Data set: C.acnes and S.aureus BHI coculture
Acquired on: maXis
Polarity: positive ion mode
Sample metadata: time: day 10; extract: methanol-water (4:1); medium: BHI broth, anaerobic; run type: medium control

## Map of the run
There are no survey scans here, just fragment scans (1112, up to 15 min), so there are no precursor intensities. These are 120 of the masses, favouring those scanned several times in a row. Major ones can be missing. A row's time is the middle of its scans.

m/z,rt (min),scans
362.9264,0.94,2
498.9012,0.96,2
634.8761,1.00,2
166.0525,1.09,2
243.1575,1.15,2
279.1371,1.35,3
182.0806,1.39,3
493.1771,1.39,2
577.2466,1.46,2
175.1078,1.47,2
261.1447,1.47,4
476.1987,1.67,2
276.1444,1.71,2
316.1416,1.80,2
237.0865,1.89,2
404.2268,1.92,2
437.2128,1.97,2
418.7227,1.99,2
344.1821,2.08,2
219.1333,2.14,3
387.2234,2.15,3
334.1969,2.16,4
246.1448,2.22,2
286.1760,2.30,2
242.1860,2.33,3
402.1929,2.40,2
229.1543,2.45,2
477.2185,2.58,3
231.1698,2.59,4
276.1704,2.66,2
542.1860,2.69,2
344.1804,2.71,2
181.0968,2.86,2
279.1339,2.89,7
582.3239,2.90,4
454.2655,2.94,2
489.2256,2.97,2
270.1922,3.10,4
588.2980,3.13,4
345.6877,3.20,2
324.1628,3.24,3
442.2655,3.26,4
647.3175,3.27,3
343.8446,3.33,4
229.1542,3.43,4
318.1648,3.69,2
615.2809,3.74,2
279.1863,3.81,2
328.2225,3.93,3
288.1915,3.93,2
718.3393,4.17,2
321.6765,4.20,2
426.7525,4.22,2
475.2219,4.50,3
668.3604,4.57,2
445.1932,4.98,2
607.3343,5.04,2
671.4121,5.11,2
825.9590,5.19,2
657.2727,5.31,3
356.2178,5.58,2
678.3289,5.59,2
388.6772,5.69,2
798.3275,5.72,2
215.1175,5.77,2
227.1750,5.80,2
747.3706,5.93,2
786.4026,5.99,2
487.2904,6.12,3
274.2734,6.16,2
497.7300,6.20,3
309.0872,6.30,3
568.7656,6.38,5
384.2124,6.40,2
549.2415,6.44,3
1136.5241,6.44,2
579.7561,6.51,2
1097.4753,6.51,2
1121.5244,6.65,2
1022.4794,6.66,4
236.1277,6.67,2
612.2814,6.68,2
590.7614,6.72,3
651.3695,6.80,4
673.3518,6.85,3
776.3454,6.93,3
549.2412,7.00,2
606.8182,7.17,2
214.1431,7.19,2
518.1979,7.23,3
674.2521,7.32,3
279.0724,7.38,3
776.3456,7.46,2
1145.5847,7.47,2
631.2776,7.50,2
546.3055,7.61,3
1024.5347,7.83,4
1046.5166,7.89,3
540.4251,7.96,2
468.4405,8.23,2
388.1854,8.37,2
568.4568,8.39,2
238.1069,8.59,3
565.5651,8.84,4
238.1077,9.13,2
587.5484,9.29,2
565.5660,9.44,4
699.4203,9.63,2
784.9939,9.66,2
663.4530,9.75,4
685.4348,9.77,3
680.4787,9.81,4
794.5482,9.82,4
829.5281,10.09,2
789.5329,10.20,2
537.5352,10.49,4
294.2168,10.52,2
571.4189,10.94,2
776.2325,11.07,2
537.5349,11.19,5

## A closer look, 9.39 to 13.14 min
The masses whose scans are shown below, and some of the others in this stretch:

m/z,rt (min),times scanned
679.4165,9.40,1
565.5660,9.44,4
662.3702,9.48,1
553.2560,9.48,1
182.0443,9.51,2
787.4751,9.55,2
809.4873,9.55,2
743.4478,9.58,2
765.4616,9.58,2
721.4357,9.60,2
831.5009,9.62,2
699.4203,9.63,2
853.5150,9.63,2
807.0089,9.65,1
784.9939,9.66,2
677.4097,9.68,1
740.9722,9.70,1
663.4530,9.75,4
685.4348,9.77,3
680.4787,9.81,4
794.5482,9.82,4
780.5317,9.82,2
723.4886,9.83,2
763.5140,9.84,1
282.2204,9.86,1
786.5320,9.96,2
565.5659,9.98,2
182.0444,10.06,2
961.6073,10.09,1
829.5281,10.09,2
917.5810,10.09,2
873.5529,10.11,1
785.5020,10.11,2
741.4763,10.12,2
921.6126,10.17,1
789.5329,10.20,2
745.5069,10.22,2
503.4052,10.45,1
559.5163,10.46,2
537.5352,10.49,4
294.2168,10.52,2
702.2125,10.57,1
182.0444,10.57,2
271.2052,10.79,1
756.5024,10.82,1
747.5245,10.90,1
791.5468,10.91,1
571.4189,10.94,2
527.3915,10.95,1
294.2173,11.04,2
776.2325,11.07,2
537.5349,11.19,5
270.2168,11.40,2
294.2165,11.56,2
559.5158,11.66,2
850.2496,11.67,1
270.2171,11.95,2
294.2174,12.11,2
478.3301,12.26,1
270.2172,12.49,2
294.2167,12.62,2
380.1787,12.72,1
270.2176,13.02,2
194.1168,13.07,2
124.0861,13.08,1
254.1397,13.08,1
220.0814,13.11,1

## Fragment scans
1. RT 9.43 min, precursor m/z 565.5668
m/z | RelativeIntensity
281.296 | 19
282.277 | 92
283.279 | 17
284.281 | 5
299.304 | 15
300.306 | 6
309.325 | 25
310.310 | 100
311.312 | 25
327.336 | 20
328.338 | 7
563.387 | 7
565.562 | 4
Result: [M+H]+ of C36H72N2O2; probably N-[2-(hexadecanoylamino)ethyl]octadecanamide, CCCCCCCCCCCCCCCCCC(=O)NCCNC(=O)CCCCCCCCCCCCCCC or a near isomer.
Peaks: 282.277 C18H36NO+; 299.304 C18H39N2O+; 309.325 C20H41N2+; 310.310 C20H40NO+; 327.336 C20H43N2O+; 565.562 precursor

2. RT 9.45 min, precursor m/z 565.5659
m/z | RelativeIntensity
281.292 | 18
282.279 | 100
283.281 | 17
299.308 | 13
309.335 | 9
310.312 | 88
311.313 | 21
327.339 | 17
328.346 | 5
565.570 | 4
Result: Ion formula C36H73N2O2+; adduct and structure open. A better scan would help confirm this.

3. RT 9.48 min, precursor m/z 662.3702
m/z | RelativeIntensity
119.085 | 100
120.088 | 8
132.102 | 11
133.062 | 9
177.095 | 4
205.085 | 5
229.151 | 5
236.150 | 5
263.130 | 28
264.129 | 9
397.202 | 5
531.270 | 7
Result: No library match. Formula: undetermined. Fragments with one fitting formula: 132.102 C6H14NO2+, 119.085 C9H11+.

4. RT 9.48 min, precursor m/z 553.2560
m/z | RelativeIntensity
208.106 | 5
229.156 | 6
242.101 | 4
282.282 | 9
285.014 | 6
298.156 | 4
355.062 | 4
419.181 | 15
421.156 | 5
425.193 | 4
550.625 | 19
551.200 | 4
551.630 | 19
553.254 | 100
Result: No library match. Formula: undetermined.

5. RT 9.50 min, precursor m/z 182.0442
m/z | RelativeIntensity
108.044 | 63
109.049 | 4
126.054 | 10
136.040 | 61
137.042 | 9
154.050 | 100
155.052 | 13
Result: Best ion formula, uncertain: C8H8NO4+. The call may need more than this one scan.
Peaks: 108.044 C6H6NO+ loss of C2H2O3; 126.054 C6H8NO2+ loss of C2O2; 136.040 C7H6NO2+ loss of CH2O2; 154.050 C7H8NO3+ loss of CO

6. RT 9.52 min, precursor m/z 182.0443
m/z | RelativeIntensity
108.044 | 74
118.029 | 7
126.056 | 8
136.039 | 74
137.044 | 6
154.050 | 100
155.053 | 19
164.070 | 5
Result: Ion C8H8NO4+, likely [M+H]+ of C8H7NO4; structure open.
Peaks: 108.044 C6H6NO+ loss of C2H2O3; 118.029 C7H4NO+ loss of CH2O2 + H2O; 136.039 C7H6NO2+ loss of CH2O2; 154.050 C7H8NO3+ loss of CO

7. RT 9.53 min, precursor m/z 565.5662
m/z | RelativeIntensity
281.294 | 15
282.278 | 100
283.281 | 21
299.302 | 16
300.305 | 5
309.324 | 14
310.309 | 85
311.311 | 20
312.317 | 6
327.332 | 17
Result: Best ion formula, uncertain: C36H73N2O2+. The call may need more than this one scan.
Structure candidates for C36H72N2O2 [M+H]+, most likely first: N-[2-(hexadecanoylamino)ethyl]octadecanamide, CCCCCCCCCCCCCCCCCC(=O)NCCNC(=O)CCCCCCCCCCCCCCC, p=0.11; CCCCCCCCCCCCCCCC(=O)NCCN(CC)C(=O)CCCCCCCCCCCCCCC (in silico), p=0.05; other, p=0.84
Peaks: 281.294 C18H37N2+; 282.278 C18H36NO+; 309.324 C20H41N2+; 310.309 C20H40NO+

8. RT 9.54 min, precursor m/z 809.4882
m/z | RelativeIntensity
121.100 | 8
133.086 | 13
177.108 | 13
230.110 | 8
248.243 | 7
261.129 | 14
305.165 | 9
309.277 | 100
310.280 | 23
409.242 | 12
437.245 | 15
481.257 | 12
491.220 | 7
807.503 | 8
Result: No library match. Formula: undetermined. Fragments with one fitting formula: 133.086 C6H13O3+, 121.100 C9H13+.

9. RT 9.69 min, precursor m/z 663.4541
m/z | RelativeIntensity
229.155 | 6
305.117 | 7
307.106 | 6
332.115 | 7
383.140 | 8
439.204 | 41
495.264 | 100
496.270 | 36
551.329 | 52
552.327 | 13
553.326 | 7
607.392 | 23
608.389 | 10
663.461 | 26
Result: [M+H]+ of C42H63O4P, probably Tris(2,4-di-tert-butylphenyl)phosphate, CC(C)(C)c1ccc(OP(=O)(Oc2ccc(C(C)(C)C)cc2C(C)(C)C)Oc2ccc(C(C)(C)C)cc2C(C)(C)C)c(C(C)(C)C)c1.

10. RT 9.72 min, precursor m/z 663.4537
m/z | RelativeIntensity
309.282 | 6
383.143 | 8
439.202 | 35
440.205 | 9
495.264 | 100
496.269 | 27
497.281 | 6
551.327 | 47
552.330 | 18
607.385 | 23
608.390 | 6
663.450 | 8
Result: Tris(2,4-di-tert-butylphenyl)phosphate, C42H63O4P, [M+H]+, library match (level 2). SMILES CC(C)(C)c1ccc(OP(=O)(Oc2ccc(C(C)(C)C)cc2C(C)(C)C)Oc2ccc(C(C)(C)C)cc2C(C)(C)C)c(C(C)(C)C)c1.
Peaks: 439.202 C26H32O4P+; 495.264 C30H40O4P+ loss of C12H24; 551.327 C34H48O4P+ loss of C8H16; 663.450 precursor

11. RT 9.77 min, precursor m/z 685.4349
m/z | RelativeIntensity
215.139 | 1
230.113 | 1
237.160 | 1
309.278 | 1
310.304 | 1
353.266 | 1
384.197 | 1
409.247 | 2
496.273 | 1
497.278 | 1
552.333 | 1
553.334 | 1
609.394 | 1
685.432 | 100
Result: Comes out with scan 9, and together they fit one molecule, C42H63O4P, as [M+H]+ there and [M+Na]+ here. So this ion is probably C42H63NaO4P+.

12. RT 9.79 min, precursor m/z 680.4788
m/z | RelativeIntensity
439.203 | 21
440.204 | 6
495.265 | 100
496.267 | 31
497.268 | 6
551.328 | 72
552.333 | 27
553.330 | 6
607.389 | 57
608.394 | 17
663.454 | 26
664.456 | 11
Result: Comes out with scan 9, and the two masses fit one molecule, C42H63O4P, as [M+H]+ there and [M+NH4]+ here. [M+NH4]+ of C42H63O4P, probably Tris(2,4-di-tert-butylphenyl)phosphate, CC(C)(C)c1ccc(OP(=O)(Oc2ccc(C(C)(C)C)cc2C(C)(C)C)Oc2ccc(C(C)(C)C)cc2C(C)(C)C)c(C(C)(C)C)c1.
Structure candidates for C42H63O4P [M+NH4]+, most likely first: Tris(2,4-di-tert-butylphenyl)phosphate, CC(C)(C)c1ccc(OP(=O)(Oc2ccc(C(C)(C)C)cc2C(C)(C)C)Oc2ccc(C(C)(C)C)cc2C(C)(C)C)c(C(C)(C)C)c1, p=0.80; other, p=0.20
Peaks: 439.203 C26H32O4P+; 495.265 C30H40O4P+ loss of C12H27N; 551.328 C34H48O4P+ loss of C8H19N; 607.389 C38H56O4P+ loss of C4H11N

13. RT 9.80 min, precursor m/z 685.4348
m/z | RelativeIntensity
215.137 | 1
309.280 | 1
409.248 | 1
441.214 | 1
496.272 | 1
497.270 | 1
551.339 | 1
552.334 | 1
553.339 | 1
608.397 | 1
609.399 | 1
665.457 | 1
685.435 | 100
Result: Elutes with scan 9, and together they fit one molecule, C42H63O4P, as [M+H]+ there and [M+Na]+ here. The ion is then C42H63NaO4P+.
Peaks: 441.214 C24H35NaO4P+; 496.272 C30H41O4P+•; 608.397 C38H57O4P+•; 609.399 C36H59NaO4P+ loss of C6H4; 685.435 precursor

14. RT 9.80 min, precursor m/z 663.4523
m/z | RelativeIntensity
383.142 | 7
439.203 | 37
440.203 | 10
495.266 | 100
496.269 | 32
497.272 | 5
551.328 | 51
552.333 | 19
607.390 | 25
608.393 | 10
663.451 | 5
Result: Tris(2,4-di-tert-butylphenyl)phosphate, C42H63O4P, [M+H]+, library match (level 2). SMILES CC(C)(C)c1ccc(OP(=O)(Oc2ccc(C(C)(C)C)cc2C(C)(C)C)Oc2ccc(C(C)(C)C)cc2C(C)(C)C)c(C(C)(C)C)c1.
Peaks: 439.203 C26H32O4P+; 495.266 C30H40O4P+ loss of C12H24; 551.328 C34H48O4P+ loss of C8H16; 607.390 C38H56O4P+ loss of C4H8; 663.451 precursor

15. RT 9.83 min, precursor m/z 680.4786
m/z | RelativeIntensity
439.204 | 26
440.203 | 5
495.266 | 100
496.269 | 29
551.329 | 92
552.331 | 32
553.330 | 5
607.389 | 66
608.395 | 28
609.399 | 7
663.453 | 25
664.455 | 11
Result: Comes out with scan 9, and the two masses fit one molecule, C42H63O4P, as [M+H]+ there and [M+NH4]+ here. That would make the ion C42H67NO4P+.

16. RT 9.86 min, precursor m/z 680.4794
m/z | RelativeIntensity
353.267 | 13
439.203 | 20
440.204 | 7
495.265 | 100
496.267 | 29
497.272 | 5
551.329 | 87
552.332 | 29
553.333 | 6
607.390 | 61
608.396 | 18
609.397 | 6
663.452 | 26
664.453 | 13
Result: Elutes with scan 9, and the two masses fit one molecule, C42H63O4P, as [M+H]+ there and [M+NH4]+ here. [M+NH4]+ of C42H63O4P, probably Tris(2,4-di-tert-butylphenyl)phosphate, CC(C)(C)c1ccc(OP(=O)(Oc2ccc(C(C)(C)C)cc2C(C)(C)C)Oc2ccc(C(C)(C)C)cc2C(C)(C)C)c(C(C)(C)C)c1. Likely class: Organic phosphoric acids and derivatives.
Structure candidates for C42H63O4P [M+NH4]+, most likely first: Tris(2,4-di-tert-butylphenyl)phosphate, CC(C)(C)c1ccc(OP(=O)(Oc2ccc(C(C)(C)C)cc2C(C)(C)C)Oc2ccc(C(C)(C)C)cc2C(C)(C)C)c(C(C)(C)C)c1, p=0.80; other, p=0.20
Peaks: 439.203 C26H32O4P+; 495.265 C30H40O4P+ loss of C12H27N; 607.390 C38H56O4P+ loss of C4H11N; 663.452 C42H64O4P+ loss of NH3

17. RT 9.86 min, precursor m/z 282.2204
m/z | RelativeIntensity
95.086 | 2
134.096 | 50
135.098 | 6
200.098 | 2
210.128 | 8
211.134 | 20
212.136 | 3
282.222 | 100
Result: Tentatively DBDPA, CC(C)(C)c1ccc(Nc2ccc(C(C)(C)C)cc2)cc1 or a related isomer (C20H27N, [M+H]+). A better scan would help confirm this.
Structure candidates for C20H27N [M+H]+, most likely first: DBDPA, CC(C)(C)c1ccc(Nc2ccc(C(C)(C)C)cc2)cc1, p=0.25; other, p=0.75
Peaks: 95.086 C7H11+ loss of C13H17N; 134.096 C9H12N+ loss of C11H16; 210.128 C15H16N+ loss of C5H12; 211.134 C15H17N+•; 282.222 precursor

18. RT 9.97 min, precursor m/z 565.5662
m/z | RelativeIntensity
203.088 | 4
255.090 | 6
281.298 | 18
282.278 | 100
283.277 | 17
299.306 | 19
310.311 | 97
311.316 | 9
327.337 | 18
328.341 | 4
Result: Ion formula C36H73N2O2+; adduct and structure open. A better scan would help confirm this.

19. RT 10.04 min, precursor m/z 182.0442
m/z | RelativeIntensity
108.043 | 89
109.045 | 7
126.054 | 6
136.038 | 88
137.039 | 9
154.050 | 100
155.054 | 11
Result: Ion C8H8NO4+, likely [M+H]+ of C8H7NO4; structure open.
Peaks: 108.043 C6H6NO+ loss of C2H2O3; 126.054 C6H8NO2+ loss of C2O2; 136.038 C7H6NO2+ loss of CH2O2; 154.050 C7H8NO3+ loss of CO

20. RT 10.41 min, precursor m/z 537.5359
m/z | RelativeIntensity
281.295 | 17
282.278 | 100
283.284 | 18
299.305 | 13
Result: Tentatively N-[2-(hexadecanoylamino)ethyl]hexadecanamide, CCCCCCCCCCCCCCCC(=O)NCCNC(=O)CCCCCCCCCCCCCCC or a related isomer (C34H68N2O2, [M+H]+). Likely class: Fatty Acyls.
Peaks: 282.278 C18H36NO+; 299.305 C18H39N2O+

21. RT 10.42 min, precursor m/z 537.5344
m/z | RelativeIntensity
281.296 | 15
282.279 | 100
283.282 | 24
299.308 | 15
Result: Best ion formula, uncertain: C34H69N2O2+. A better scan would help confirm this.

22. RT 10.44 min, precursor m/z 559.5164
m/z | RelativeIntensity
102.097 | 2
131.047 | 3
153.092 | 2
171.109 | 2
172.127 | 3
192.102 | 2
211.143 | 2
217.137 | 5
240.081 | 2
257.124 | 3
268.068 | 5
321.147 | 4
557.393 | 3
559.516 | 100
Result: Elutes with scan 20, and together they fit one molecule, C34H68N2O2, as [M+H]+ there and [M+Na]+ here. That would make the ion C34H68N2NaO2+.

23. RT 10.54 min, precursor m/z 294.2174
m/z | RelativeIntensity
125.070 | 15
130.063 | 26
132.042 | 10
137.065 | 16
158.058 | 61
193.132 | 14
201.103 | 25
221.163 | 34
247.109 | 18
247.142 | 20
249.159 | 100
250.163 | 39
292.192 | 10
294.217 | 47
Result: Best ion formula, uncertain: C16H28N3O2+. A better scan would help confirm this.

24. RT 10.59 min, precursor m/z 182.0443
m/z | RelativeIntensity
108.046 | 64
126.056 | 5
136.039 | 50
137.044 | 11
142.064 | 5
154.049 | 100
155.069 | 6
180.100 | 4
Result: Best ion formula, uncertain: C8H8NO4+. The call may need more than this one scan.
Peaks: 136.039 C7H6NO2+ loss of CH2O2; 154.049 C7H8NO3+ loss of CO

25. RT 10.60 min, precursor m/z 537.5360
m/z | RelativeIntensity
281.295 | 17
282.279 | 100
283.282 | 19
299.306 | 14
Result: Tentatively N-[2-(hexadecanoylamino)ethyl]hexadecanamide, CCCCCCCCCCCCCCCC(=O)NCCNC(=O)CCCCCCCCCCCCCCC or a related isomer (C34H68N2O2, [M+H]+).
Peaks: 281.295 C18H37N2+; 282.279 C18H36NO+

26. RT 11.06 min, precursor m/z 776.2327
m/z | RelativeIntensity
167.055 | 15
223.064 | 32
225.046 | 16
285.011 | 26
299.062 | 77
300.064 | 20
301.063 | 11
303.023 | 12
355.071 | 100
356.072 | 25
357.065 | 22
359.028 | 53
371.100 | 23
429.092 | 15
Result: Reads as siloxane background ion.

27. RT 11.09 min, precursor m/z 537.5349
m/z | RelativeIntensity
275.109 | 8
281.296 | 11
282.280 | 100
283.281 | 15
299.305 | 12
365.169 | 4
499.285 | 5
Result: Best ion formula, uncertain: C34H69N2O2+. A better scan would help confirm this.

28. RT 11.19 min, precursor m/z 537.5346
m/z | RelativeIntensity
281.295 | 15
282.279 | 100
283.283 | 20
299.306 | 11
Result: Tentatively N-[2-(hexadecanoylamino)ethyl]hexadecanamide, CCCCCCCCCCCCCCCC(=O)NCCNC(=O)CCCCCCCCCCCCCCC or a related isomer (C34H68N2O2, [M+H]+). A better scan would help confirm this.
Peaks: 282.279 C18H36NO+; 299.306 C18H39N2O+

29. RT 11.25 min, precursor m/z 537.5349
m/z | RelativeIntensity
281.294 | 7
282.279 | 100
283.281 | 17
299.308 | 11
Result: Tentatively N-[2-(hexadecanoylamino)ethyl]hexadecanamide, CCCCCCCCCCCCCCCC(=O)NCCNC(=O)CCCCCCCCCCCCCCC or a related isomer (C34H68N2O2, [M+H]+). A better scan would help confirm this.
Peaks: 281.294 C18H37N2+; 282.279 C18H36NO+

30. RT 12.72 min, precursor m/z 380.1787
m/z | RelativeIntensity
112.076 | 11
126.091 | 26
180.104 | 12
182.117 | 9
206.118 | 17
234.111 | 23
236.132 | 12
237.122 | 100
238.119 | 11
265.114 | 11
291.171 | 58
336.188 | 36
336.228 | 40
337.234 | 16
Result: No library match. Formula: undetermined. Losses from the precursor: CO2 to 336.188. Fragments with one fitting formula: 112.076 C6H10NO+.

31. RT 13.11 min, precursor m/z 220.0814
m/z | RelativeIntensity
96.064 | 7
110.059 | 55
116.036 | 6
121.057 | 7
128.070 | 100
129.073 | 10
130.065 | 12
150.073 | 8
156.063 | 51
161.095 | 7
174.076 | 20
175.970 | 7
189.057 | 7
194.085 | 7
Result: Ion C8H14NO6+, likely [M+H]+ of C8H13NO6; structure open. Likely class: Carboxylic acids and derivatives.
Peaks: 110.059 C6H8NO+ loss of C2H6O5; 128.070 C6H10NO2+ loss of C2H4O4; 174.076 C7H12NO4+ loss of CH2O2

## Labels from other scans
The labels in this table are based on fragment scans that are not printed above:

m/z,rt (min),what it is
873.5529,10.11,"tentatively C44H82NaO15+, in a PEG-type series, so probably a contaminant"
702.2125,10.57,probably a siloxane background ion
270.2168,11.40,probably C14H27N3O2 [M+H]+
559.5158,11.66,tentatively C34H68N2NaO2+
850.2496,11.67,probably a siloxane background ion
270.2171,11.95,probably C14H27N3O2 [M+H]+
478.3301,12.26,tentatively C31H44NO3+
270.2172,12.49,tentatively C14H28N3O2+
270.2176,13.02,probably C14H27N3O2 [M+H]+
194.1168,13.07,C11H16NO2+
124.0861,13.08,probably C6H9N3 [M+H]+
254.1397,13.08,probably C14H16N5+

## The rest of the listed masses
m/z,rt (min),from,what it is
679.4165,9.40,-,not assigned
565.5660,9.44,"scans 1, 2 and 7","likely N-[2-(hexadecanoylamino)ethyl]octadecanamide or an isomer, C36H72N2O2 [M+H]+, usually a lab contaminant"
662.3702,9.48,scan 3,not assigned
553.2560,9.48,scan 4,not assigned
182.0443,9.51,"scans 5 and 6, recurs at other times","probably C8H7NO4 [M+H]+ (perhaps background, or a peak's tail)"
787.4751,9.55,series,"likely a PEG-type polymer or detergent, one of a series with steps of C2H4O"
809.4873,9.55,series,"likely a PEG-type polymer or detergent, one of a series with steps of C2H4O"
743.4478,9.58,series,"likely a PEG-type polymer or detergent, one of a series with steps of C2H4O"
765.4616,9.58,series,"likely a PEG-type polymer or detergent, one of a series with steps of C2H4O"
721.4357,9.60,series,"likely a PEG-type polymer or detergent, one of a series with steps of C2H4O"
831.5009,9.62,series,"likely a PEG-type polymer or detergent, one of a series with steps of C2H4O"
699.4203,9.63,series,"likely a PEG-type polymer or detergent, one of a series with steps of C2H4O"
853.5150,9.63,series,"likely a PEG-type polymer or detergent, one of a series with steps of C2H4O"
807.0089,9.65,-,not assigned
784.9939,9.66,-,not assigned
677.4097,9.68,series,"likely a PEG-type polymer or detergent, one of a series with steps of C2H4O"
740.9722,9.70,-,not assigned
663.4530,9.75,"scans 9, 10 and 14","likely Tris(2,4-di-tert-butylphenyl)phosphate, C42H63O4P [M+H]+, usually a lab contaminant"
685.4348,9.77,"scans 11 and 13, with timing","probably [M+Na]+ of the molecule that gives 663.4530 (likely Tris(2,4-di-tert-butylphenyl)phosphate), usually a lab contaminant"
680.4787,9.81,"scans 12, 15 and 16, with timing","probably [M+NH4]+ of the molecule that gives 663.4530 (likely Tris(2,4-di-tert-butylphenyl)phosphate), usually a lab contaminant"
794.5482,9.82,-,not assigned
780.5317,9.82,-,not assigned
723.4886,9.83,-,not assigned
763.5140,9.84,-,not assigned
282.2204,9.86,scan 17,"tentatively DBDPA or an isomer, C20H27N [M+H]+, usually a lab contaminant"
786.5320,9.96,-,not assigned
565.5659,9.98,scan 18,probably C36H73N2O2+
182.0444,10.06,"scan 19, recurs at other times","probably C8H7NO4 [M+H]+ (perhaps background, or a peak's tail)"
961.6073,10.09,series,"likely a PEG-type polymer or detergent, one of a series with steps of C2H4O"
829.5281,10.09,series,"likely a PEG-type polymer or detergent, one of a series with steps of C2H4O"
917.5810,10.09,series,"likely a PEG-type polymer or detergent, one of a series with steps of C2H4O"
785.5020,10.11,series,"likely a PEG-type polymer or detergent, one of a series with steps of C2H4O"
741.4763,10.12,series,"likely a PEG-type polymer or detergent, one of a series with steps of C2H4O"
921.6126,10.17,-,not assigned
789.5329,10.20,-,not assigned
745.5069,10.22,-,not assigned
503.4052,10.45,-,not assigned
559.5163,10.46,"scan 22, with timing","probably [M+Na]+ of the molecule that gives 537.5352 (tentatively N-[2-(hexadecanoylamino)ethyl]hexadecanamide or an isomer), usually a lab contaminant"
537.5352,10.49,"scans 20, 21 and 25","tentatively N-[2-(hexadecanoylamino)ethyl]hexadecanamide or an isomer, C34H68N2O2 [M+H]+, usually a lab contaminant"
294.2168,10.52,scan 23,tentatively C16H28N3O2+
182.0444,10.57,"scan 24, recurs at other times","tentatively C8H8NO4+ (perhaps background, or a peak's tail)"
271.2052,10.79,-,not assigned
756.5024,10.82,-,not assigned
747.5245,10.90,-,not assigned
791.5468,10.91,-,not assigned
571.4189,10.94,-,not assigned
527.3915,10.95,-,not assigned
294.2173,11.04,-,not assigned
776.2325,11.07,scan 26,probably a siloxane background ion
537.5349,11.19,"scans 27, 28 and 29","tentatively N-[2-(hexadecanoylamino)ethyl]hexadecanamide or an isomer, C34H68N2O2 [M+H]+, usually a lab contaminant"
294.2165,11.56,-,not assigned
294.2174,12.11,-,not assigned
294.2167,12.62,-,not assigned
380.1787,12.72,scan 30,not assigned
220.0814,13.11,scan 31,probably C8H13NO6 [M+H]+

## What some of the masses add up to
- At 9.75 min, 3 masses probably come from one molecule, likely Tris(2,4-di-tert-butylphenyl)phosphate (C42H63O4P), usually a lab contaminant: 663.4530 [M+H]+, 685.4348 [M+Na]+ and 680.4787 [M+NH4]+.
- At 10.49 min, 2 masses probably come from one molecule, tentatively N-[2-(hexadecanoylamino)ethyl]hexadecanamide or an isomer (C34H68N2O2), usually a lab contaminant: 537.5352 [M+H]+ and 559.5163 [M+Na]+.